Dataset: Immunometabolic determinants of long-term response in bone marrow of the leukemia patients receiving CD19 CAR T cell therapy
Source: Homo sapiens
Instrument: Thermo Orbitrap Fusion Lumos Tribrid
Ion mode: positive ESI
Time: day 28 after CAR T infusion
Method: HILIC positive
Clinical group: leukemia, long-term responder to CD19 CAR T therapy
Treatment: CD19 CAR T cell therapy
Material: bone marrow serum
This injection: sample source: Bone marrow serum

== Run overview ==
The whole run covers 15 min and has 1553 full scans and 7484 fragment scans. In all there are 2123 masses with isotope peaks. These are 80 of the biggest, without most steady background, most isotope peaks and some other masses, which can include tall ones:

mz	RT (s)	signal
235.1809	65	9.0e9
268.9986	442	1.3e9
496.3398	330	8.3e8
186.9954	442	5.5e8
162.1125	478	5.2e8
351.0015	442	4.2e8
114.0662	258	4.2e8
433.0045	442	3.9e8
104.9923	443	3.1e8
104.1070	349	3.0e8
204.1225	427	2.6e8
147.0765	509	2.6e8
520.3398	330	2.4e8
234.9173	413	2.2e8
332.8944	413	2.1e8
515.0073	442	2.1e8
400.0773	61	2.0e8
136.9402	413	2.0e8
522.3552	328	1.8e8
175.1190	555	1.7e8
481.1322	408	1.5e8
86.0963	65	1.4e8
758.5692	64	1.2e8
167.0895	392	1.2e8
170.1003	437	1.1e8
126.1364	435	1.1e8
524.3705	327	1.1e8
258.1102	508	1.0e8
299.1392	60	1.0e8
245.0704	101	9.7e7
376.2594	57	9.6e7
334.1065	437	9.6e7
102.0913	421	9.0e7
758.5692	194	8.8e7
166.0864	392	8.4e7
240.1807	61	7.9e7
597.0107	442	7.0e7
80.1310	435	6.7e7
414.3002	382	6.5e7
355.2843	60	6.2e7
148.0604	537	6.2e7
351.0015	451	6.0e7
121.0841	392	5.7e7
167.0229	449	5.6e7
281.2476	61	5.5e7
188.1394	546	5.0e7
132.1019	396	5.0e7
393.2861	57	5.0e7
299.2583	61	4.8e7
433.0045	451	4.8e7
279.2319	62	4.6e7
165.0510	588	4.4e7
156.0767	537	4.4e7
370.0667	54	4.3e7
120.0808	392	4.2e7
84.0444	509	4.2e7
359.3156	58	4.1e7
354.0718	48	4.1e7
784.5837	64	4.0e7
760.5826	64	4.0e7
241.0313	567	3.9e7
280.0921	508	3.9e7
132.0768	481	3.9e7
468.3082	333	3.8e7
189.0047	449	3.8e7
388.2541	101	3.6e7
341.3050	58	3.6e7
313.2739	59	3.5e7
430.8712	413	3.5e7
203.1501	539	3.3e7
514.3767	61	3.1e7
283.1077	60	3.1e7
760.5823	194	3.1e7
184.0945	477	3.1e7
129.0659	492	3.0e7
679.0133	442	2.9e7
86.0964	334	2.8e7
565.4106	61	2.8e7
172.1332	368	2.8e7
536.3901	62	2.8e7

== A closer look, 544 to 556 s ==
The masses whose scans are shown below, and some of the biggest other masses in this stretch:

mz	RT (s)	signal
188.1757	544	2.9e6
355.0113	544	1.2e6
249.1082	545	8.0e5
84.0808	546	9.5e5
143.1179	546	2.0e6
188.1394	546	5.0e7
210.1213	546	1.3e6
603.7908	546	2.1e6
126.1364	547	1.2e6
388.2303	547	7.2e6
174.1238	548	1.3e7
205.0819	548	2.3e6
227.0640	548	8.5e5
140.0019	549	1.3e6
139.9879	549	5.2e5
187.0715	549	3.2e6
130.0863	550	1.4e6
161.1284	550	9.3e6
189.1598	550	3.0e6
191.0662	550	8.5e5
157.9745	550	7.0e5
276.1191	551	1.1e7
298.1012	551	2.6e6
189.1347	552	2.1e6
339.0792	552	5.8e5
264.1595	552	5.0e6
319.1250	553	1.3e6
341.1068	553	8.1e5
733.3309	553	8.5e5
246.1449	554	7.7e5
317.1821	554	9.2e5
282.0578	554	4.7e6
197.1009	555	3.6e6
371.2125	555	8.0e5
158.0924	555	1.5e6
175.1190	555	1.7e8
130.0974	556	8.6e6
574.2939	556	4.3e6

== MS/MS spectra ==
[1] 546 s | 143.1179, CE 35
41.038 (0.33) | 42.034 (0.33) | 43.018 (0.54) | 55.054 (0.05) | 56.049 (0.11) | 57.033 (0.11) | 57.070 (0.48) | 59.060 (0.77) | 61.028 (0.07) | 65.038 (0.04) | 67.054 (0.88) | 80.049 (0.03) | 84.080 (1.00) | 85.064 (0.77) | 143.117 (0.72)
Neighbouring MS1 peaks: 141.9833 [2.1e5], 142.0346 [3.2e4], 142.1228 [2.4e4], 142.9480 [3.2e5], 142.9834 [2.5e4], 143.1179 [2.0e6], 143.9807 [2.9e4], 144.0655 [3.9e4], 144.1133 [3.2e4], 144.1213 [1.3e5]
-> Composition C7H15N2O+; not identified further. Possibly formed in the source. (p = 0.99).
Assigned peaks: 143.117 C7H15N2O+ precursor; 85.064 C5H9O+ (loss of C2H6N2); 84.080 C5H10N+ (loss of C2H5NO); 67.054 C5H7+ (loss of C2H8N2O); 59.060 C2H7N2+ (loss of C5H8O); 57.070 C4H9+ (loss of C3H6N2O); 57.033 C3H5O+ (loss of C4H10N2); 56.049 C3H6N+ (loss of C4H9NO); 55.054 C4H7+ (loss of C3H8N2O); 43.018 C2H3O+; 42.034 C2H4N+; 41.038 C3H5+

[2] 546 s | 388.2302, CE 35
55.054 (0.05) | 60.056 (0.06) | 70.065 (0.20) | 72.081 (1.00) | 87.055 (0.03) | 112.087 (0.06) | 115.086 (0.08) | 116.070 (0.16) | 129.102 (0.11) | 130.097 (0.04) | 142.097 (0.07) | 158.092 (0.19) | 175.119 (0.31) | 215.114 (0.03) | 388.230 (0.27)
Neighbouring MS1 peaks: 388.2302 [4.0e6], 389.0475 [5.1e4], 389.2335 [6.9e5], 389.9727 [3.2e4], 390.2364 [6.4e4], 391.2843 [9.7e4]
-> Likely formula C15H29N7O5 ([M+H]+, ion C15H30N7O5+). (p = 0.99). Likely class: Polypeptides.
Assigned peaks: 388.230 C15H30N7O5+ precursor; 175.119 C6H15N4O2+; 158.092 C6H12N3O2+; 142.097 C6H12N3O+; 130.097 C5H12N3O+; 129.102 C6H13N2O+; 116.070 C5H10NO2+; 115.086 C5H11N2O+; 112.087 C5H10N3+; 72.081 C4H10N+; 70.065 C4H8N+; 55.054 C4H7+

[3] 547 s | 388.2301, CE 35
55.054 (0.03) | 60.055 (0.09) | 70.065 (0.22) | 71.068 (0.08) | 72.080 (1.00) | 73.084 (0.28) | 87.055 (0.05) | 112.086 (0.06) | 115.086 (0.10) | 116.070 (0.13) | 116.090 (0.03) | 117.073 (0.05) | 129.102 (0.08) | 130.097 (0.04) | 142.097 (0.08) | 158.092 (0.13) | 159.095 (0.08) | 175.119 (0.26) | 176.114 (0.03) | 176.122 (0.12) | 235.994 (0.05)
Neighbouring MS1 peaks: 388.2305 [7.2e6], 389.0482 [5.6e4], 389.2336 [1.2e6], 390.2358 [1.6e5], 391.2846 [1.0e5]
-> Likely formula C15H29N7O5 ([M+H]+, ion C15H30N7O5+). (p = 0.80).
Assigned peaks: 175.119 C6H15N4O2+; 158.092 C6H12N3O2+; 142.097 C6H12N3O+; 129.102 C6H13N2O+; 116.070 C5H10NO2+; 115.086 C5H11N2O+; 112.086 C5H10N3+; 87.055 C3H7N2O+; 72.080 C4H10N+; 70.065 C4H8N+

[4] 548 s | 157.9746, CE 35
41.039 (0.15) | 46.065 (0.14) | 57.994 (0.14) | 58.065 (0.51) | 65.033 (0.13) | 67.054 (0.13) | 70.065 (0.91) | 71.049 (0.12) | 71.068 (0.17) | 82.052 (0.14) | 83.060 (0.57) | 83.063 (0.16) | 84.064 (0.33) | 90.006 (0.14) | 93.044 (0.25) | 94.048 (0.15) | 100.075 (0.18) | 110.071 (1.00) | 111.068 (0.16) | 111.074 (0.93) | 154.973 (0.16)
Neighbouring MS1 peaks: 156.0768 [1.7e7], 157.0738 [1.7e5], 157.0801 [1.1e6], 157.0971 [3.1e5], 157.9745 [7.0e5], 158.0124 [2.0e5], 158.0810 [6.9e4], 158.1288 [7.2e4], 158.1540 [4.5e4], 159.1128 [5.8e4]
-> No formula scored well. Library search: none.

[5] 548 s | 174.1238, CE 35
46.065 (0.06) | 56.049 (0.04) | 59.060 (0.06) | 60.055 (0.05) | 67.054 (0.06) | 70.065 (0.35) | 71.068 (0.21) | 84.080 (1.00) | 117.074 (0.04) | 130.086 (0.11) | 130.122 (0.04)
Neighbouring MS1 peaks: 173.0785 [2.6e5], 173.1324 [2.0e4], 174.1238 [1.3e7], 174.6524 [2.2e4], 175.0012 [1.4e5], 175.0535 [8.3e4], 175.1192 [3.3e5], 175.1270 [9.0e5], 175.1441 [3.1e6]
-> Likely formula C7H15N3O2 ([M+H]+, ion C7H16N3O2+). (p = 0.78). Likely class: Carboxylic acids and derivatives.
Structure candidates for C7H15N3O2 [M+H]+, most likely first: Indospicine, N=C(N)CCCCC(N)C(=O)O (8%); NIO, CC(=N)NCCCC(N)C(=O)O (5%); none of these (87%)
Assigned peaks: 130.086 C6H12NO2+ (loss of CH4N2); 84.080 C5H10N+ (loss of C2H6N2O2); 70.065 C4H8N+; 67.054 C5H7+; 59.060 C2H7N2+; 46.065 C2H8N+

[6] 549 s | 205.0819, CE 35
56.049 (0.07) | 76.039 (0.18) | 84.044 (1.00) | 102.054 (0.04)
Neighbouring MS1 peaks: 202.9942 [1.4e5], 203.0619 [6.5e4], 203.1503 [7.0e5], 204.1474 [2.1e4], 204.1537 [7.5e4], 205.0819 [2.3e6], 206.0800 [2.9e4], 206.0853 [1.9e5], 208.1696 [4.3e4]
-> C7H12N2O5, seen as [M+H]+. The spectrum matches Glutamylglycine, NC(CCC(=O)NCC(=O)O)C(=O)O (MSI level 2). Belongs to Organic acids and derivatives / Carboxylic acids and derivatives.
Assigned peaks: 102.054 C4H8NO2+; 84.044 C4H6NO+; 76.039 C2H6NO2+; 56.049 C3H6N+

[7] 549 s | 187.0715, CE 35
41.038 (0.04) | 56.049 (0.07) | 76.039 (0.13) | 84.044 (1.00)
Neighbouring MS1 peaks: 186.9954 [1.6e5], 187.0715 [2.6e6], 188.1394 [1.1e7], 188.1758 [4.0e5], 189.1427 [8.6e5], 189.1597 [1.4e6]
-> Comes out with scan 6, and the two masses fit one molecule, C7H12N2O5, as [M+H]+ there and [M+H-H2O]+ here. That would make the ion C7H11N2O4+.
Structure candidates, most likely first: NC(CCC(=O)O)C(=O)NCC(=O)O as [M+H-H2O]+ (12%); Pyroglutamylglycine, O=C(O)CNC(=O)C1CCC(O)=N1 as [M+H]+ (8%); none of these (80%)
Assigned peaks: 84.044 C4H6NO+; 76.039 C2H6NO2+; 56.049 C3H6N+

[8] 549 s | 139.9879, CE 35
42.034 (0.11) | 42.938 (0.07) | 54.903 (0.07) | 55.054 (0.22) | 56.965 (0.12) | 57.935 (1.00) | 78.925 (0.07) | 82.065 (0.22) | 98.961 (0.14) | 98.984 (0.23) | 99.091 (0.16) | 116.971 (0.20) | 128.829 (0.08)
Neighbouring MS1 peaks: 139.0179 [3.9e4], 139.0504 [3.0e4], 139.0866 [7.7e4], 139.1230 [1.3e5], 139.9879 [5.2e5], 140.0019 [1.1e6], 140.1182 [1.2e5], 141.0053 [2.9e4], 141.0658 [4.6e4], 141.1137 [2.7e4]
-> Reads as inorganic or metal-containing ion. (p = 0.65) The spectrum may be mixed.

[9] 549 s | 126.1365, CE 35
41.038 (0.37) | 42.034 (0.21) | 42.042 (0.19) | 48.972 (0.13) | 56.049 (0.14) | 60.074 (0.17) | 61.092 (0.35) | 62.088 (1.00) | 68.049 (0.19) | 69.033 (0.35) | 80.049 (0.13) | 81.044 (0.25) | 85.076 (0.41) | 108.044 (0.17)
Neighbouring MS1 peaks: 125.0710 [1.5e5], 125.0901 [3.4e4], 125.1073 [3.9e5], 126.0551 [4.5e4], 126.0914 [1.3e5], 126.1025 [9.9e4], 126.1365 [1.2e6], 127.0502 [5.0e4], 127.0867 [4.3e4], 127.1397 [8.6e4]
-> No formula scored well. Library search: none.

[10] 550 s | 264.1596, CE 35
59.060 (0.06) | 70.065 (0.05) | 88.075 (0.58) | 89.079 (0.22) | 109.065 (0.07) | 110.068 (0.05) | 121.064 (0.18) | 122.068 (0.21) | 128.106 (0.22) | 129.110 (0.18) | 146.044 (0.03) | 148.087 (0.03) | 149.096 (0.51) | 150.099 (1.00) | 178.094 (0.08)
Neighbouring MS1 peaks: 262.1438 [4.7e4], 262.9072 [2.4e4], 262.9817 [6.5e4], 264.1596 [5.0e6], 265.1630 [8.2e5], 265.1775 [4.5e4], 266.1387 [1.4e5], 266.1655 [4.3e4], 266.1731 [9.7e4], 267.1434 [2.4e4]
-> Likely formula C15H21NO3 ([M+H]+, ion C15H22NO3+). Some main peaks are unassigned, so the spectrum may be mixed.

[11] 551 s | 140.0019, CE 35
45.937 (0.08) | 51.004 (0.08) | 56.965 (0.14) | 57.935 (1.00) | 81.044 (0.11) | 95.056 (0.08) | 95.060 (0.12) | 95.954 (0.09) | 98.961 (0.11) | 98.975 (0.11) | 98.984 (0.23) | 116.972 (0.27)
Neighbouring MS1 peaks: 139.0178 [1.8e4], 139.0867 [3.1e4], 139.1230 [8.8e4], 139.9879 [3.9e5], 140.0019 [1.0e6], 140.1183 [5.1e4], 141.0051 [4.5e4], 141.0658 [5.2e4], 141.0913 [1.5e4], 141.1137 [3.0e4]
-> Reads as inorganic or metal-containing ion. (p = 0.80)

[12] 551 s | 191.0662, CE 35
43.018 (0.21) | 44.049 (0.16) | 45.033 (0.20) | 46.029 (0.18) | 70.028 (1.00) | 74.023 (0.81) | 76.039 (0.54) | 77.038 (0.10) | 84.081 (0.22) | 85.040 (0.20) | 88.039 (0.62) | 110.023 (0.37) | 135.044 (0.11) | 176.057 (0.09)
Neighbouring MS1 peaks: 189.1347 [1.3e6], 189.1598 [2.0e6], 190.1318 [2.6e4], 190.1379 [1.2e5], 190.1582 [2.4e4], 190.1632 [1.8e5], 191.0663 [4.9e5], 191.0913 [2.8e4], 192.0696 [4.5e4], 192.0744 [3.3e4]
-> Likely formula C6H10N2O5 ([M+H]+, ion C6H11N2O5+). (p = 0.90).
Structure candidates for C6H10N2O5 [M+H]+, most likely first: H-ASP(GLY-OH)-OH, NC(CC(=O)NCC(=O)O)C(=O)O (56%); NC(CC(=O)O)C(=O)NCC(=O)O (8%); none of these (36%)
Assigned peaks: 110.023 C5H4NO2+; 88.039 C3H6NO2+; 85.040 C3H5N2O+; 84.081 C5H10N+; 76.039 C2H6NO2+; 74.023 C2H4NO2+; 70.028 C3H4NO+; 46.029 CH4NO+; 45.033 C2H5O+; 44.049 C2H6N+; 43.018 C2H3O+

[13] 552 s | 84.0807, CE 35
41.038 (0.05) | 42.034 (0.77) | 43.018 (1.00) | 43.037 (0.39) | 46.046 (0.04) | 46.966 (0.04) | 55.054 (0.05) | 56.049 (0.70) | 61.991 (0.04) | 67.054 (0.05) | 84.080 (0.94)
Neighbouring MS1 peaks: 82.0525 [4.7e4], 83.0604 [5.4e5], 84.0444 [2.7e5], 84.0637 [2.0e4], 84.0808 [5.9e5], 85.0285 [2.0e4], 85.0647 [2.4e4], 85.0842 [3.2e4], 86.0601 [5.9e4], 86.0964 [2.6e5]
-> Ion formula probably C5H10N+. (p = 0.86).
Assigned peaks: 84.080 C5H10N+ precursor; 67.054 C5H7+ (loss of NH3); 56.049 C3H6N+ (loss of C2H4); 55.054 C4H7+ (loss of CH3N); 42.034 C2H4N+ (loss of C3H6); 41.038 C3H5+ (loss of C2H5N)

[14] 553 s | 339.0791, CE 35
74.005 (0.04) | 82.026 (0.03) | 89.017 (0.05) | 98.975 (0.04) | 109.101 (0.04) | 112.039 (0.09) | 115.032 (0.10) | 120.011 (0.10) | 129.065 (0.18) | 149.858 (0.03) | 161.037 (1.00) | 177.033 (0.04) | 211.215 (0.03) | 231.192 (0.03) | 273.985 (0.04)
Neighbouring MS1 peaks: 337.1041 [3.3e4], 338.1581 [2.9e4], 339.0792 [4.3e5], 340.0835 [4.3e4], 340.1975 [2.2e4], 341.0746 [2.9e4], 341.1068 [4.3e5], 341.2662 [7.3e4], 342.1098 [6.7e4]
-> Likely formula C10H18N4O5S2 ([M+H]+, ion C10H19N4O5S2+). (p = 0.98). Likely class: Carboxylic acids and derivatives.
Assigned peaks: 177.033 C5H9N2O3S+; 161.037 C5H9N2O2S+; 129.065 C5H9N2O2+; 120.011 C3H6NO2S+; 115.032 C4H7N2S+; 112.039 C5H6NO2+; 98.975 H3O4S+; 89.017 C2H5N2S+; 74.005 C2H4NS+

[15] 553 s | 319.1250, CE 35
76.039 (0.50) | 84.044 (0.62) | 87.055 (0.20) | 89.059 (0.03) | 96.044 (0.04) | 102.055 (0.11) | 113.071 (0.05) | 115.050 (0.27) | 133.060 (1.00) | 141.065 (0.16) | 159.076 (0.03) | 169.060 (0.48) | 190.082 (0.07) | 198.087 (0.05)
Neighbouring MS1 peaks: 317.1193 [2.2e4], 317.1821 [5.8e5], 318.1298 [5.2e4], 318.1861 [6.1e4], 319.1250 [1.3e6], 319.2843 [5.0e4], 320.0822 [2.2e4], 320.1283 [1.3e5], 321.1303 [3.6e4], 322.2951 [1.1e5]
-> Likely formula C11H18N4O7 ([M+H]+, ion C11H19N4O7+). (p = 1.00). Likely class: Polypeptides.
Structure candidates for C11H18N4O7 [M+H]+, most likely first: NC(CCC(=O)O)C(=O)NCC(=O)NCC(=O)NCC(=O)O (in silico) (21%); none of these (79%)
Assigned peaks: 198.087 C8H12N3O3+; 190.082 C6H12N3O4+; 169.060 C7H9N2O3+; 141.065 C6H9N2O2+; 133.060 C4H9N2O3+; 115.050 C4H7N2O2+; 113.071 C5H9N2O+; 102.055 C4H8NO2+; 96.044 C5H6NO+; 87.055 C3H7N2O+; 84.044 C4H6NO+; 76.039 C2H6NO2+

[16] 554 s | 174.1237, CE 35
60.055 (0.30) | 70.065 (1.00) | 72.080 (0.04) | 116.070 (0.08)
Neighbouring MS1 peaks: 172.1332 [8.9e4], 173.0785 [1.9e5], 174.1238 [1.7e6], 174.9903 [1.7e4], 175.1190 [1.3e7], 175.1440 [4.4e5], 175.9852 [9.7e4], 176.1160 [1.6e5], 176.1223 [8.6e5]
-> Likely formula C7H15N3O2 ([M+H]+, ion C7H16N3O2+). (p = 0.94). Likely class: Carboxylic acids and derivatives.
Structure candidates for C7H15N3O2 [M+H]+, most likely first: NIO, CC(=N)NCCCC(N)C(=O)O (26%); none of these (74%)
Assigned peaks: 116.070 C5H10NO2+ (loss of C2H6N2); 70.065 C4H8N+

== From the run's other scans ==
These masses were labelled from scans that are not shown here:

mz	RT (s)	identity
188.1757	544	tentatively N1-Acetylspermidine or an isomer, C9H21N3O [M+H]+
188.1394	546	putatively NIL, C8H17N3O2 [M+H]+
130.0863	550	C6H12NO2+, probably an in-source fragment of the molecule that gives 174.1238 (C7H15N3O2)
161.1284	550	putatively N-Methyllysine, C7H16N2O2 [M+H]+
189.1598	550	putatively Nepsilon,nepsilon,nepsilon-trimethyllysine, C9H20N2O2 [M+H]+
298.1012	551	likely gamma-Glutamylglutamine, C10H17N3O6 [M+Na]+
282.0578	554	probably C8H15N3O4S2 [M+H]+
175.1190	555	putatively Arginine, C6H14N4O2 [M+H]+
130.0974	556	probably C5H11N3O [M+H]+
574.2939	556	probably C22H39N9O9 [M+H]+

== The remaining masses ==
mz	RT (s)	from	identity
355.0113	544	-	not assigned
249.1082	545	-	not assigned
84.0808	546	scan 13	tentatively C5H10N+
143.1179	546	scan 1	C7H15N2O+
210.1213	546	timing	probably [M+Na]+ of the molecule that gives 188.1394 (putatively NIL)
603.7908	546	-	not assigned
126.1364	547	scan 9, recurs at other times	not assigned (perhaps background, or a peak's tail)
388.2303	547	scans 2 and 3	probably C15H29N7O5 [M+H]+
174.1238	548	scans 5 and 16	probably C7H15N3O2 [M+H]+
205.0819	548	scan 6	putatively Glutamylglycine, C7H12N2O5 [M+H]+
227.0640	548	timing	probably [M+Na]+ of the molecule that gives 205.0819 (putatively Glutamylglycine)
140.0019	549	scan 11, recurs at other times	probably an inorganic or metal-containing ion (perhaps background, or a peak's tail)
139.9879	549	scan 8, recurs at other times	probably an inorganic or metal-containing ion (perhaps background, or a peak's tail)
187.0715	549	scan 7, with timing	probably [M+H-H2O]+ of the molecule that gives 205.0819 (putatively Glutamylglycine)
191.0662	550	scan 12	probably C6H10N2O5 [M+H]+
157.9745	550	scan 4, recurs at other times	not assigned (perhaps background, or a peak's tail)
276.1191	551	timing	probably [M+H]+ of the molecule that gives 298.1012 (likely gamma-Glutamylglutamine)
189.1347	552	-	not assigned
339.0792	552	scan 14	probably C10H18N4O5S2 [M+H]+
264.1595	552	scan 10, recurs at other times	probably C15H21NO3 [M+H]+ (the spectrum may be mixed) (perhaps background, or a peak's tail)
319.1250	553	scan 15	probably C11H18N4O7 [M+H]+
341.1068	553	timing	probably [M+Na]+ of the molecule that gives 319.1250 (C11H18N4O7)
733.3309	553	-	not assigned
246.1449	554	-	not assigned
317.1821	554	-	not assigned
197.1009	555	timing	probably [M+Na]+ of the molecule that gives 175.1190 (putatively Arginine)
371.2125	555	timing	probably [2M+Na]+ of the molecule that gives 175.1190 (putatively Arginine)
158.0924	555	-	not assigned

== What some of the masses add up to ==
- At 546 s, 2 masses probably come from one molecule, putatively NIL (C8H17N3O2): 188.1394 [M+H]+ and 210.1213 [M+Na]+.
- At 548 s, 3 masses probably come from one molecule, putatively Glutamylglycine (C7H12N2O5): 205.0819 [M+H]+, 227.0640 [M+Na]+ and 187.0715 [M+H-H2O]+.
- At 548 s, 2 masses probably come from one molecule, C7H15N3O2: 174.1238 [M+H]+ and 130.0863 fragment.
- At 551 s, 2 masses probably come from one molecule, likely gamma-Glutamylglutamine (C10H17N3O6): 298.1012 [M+Na]+ and 276.1191 [M+H]+.
- At 553 s, 2 masses probably come from one molecule, C11H18N4O7: 319.1250 [M+H]+ and 341.1068 [M+Na]+.
- At 555 s, 3 masses probably come from one molecule, putatively Arginine (C6H14N4O2): 175.1190 [M+H]+, 197.1009 [M+Na]+ and 371.2125 [2M+Na]+.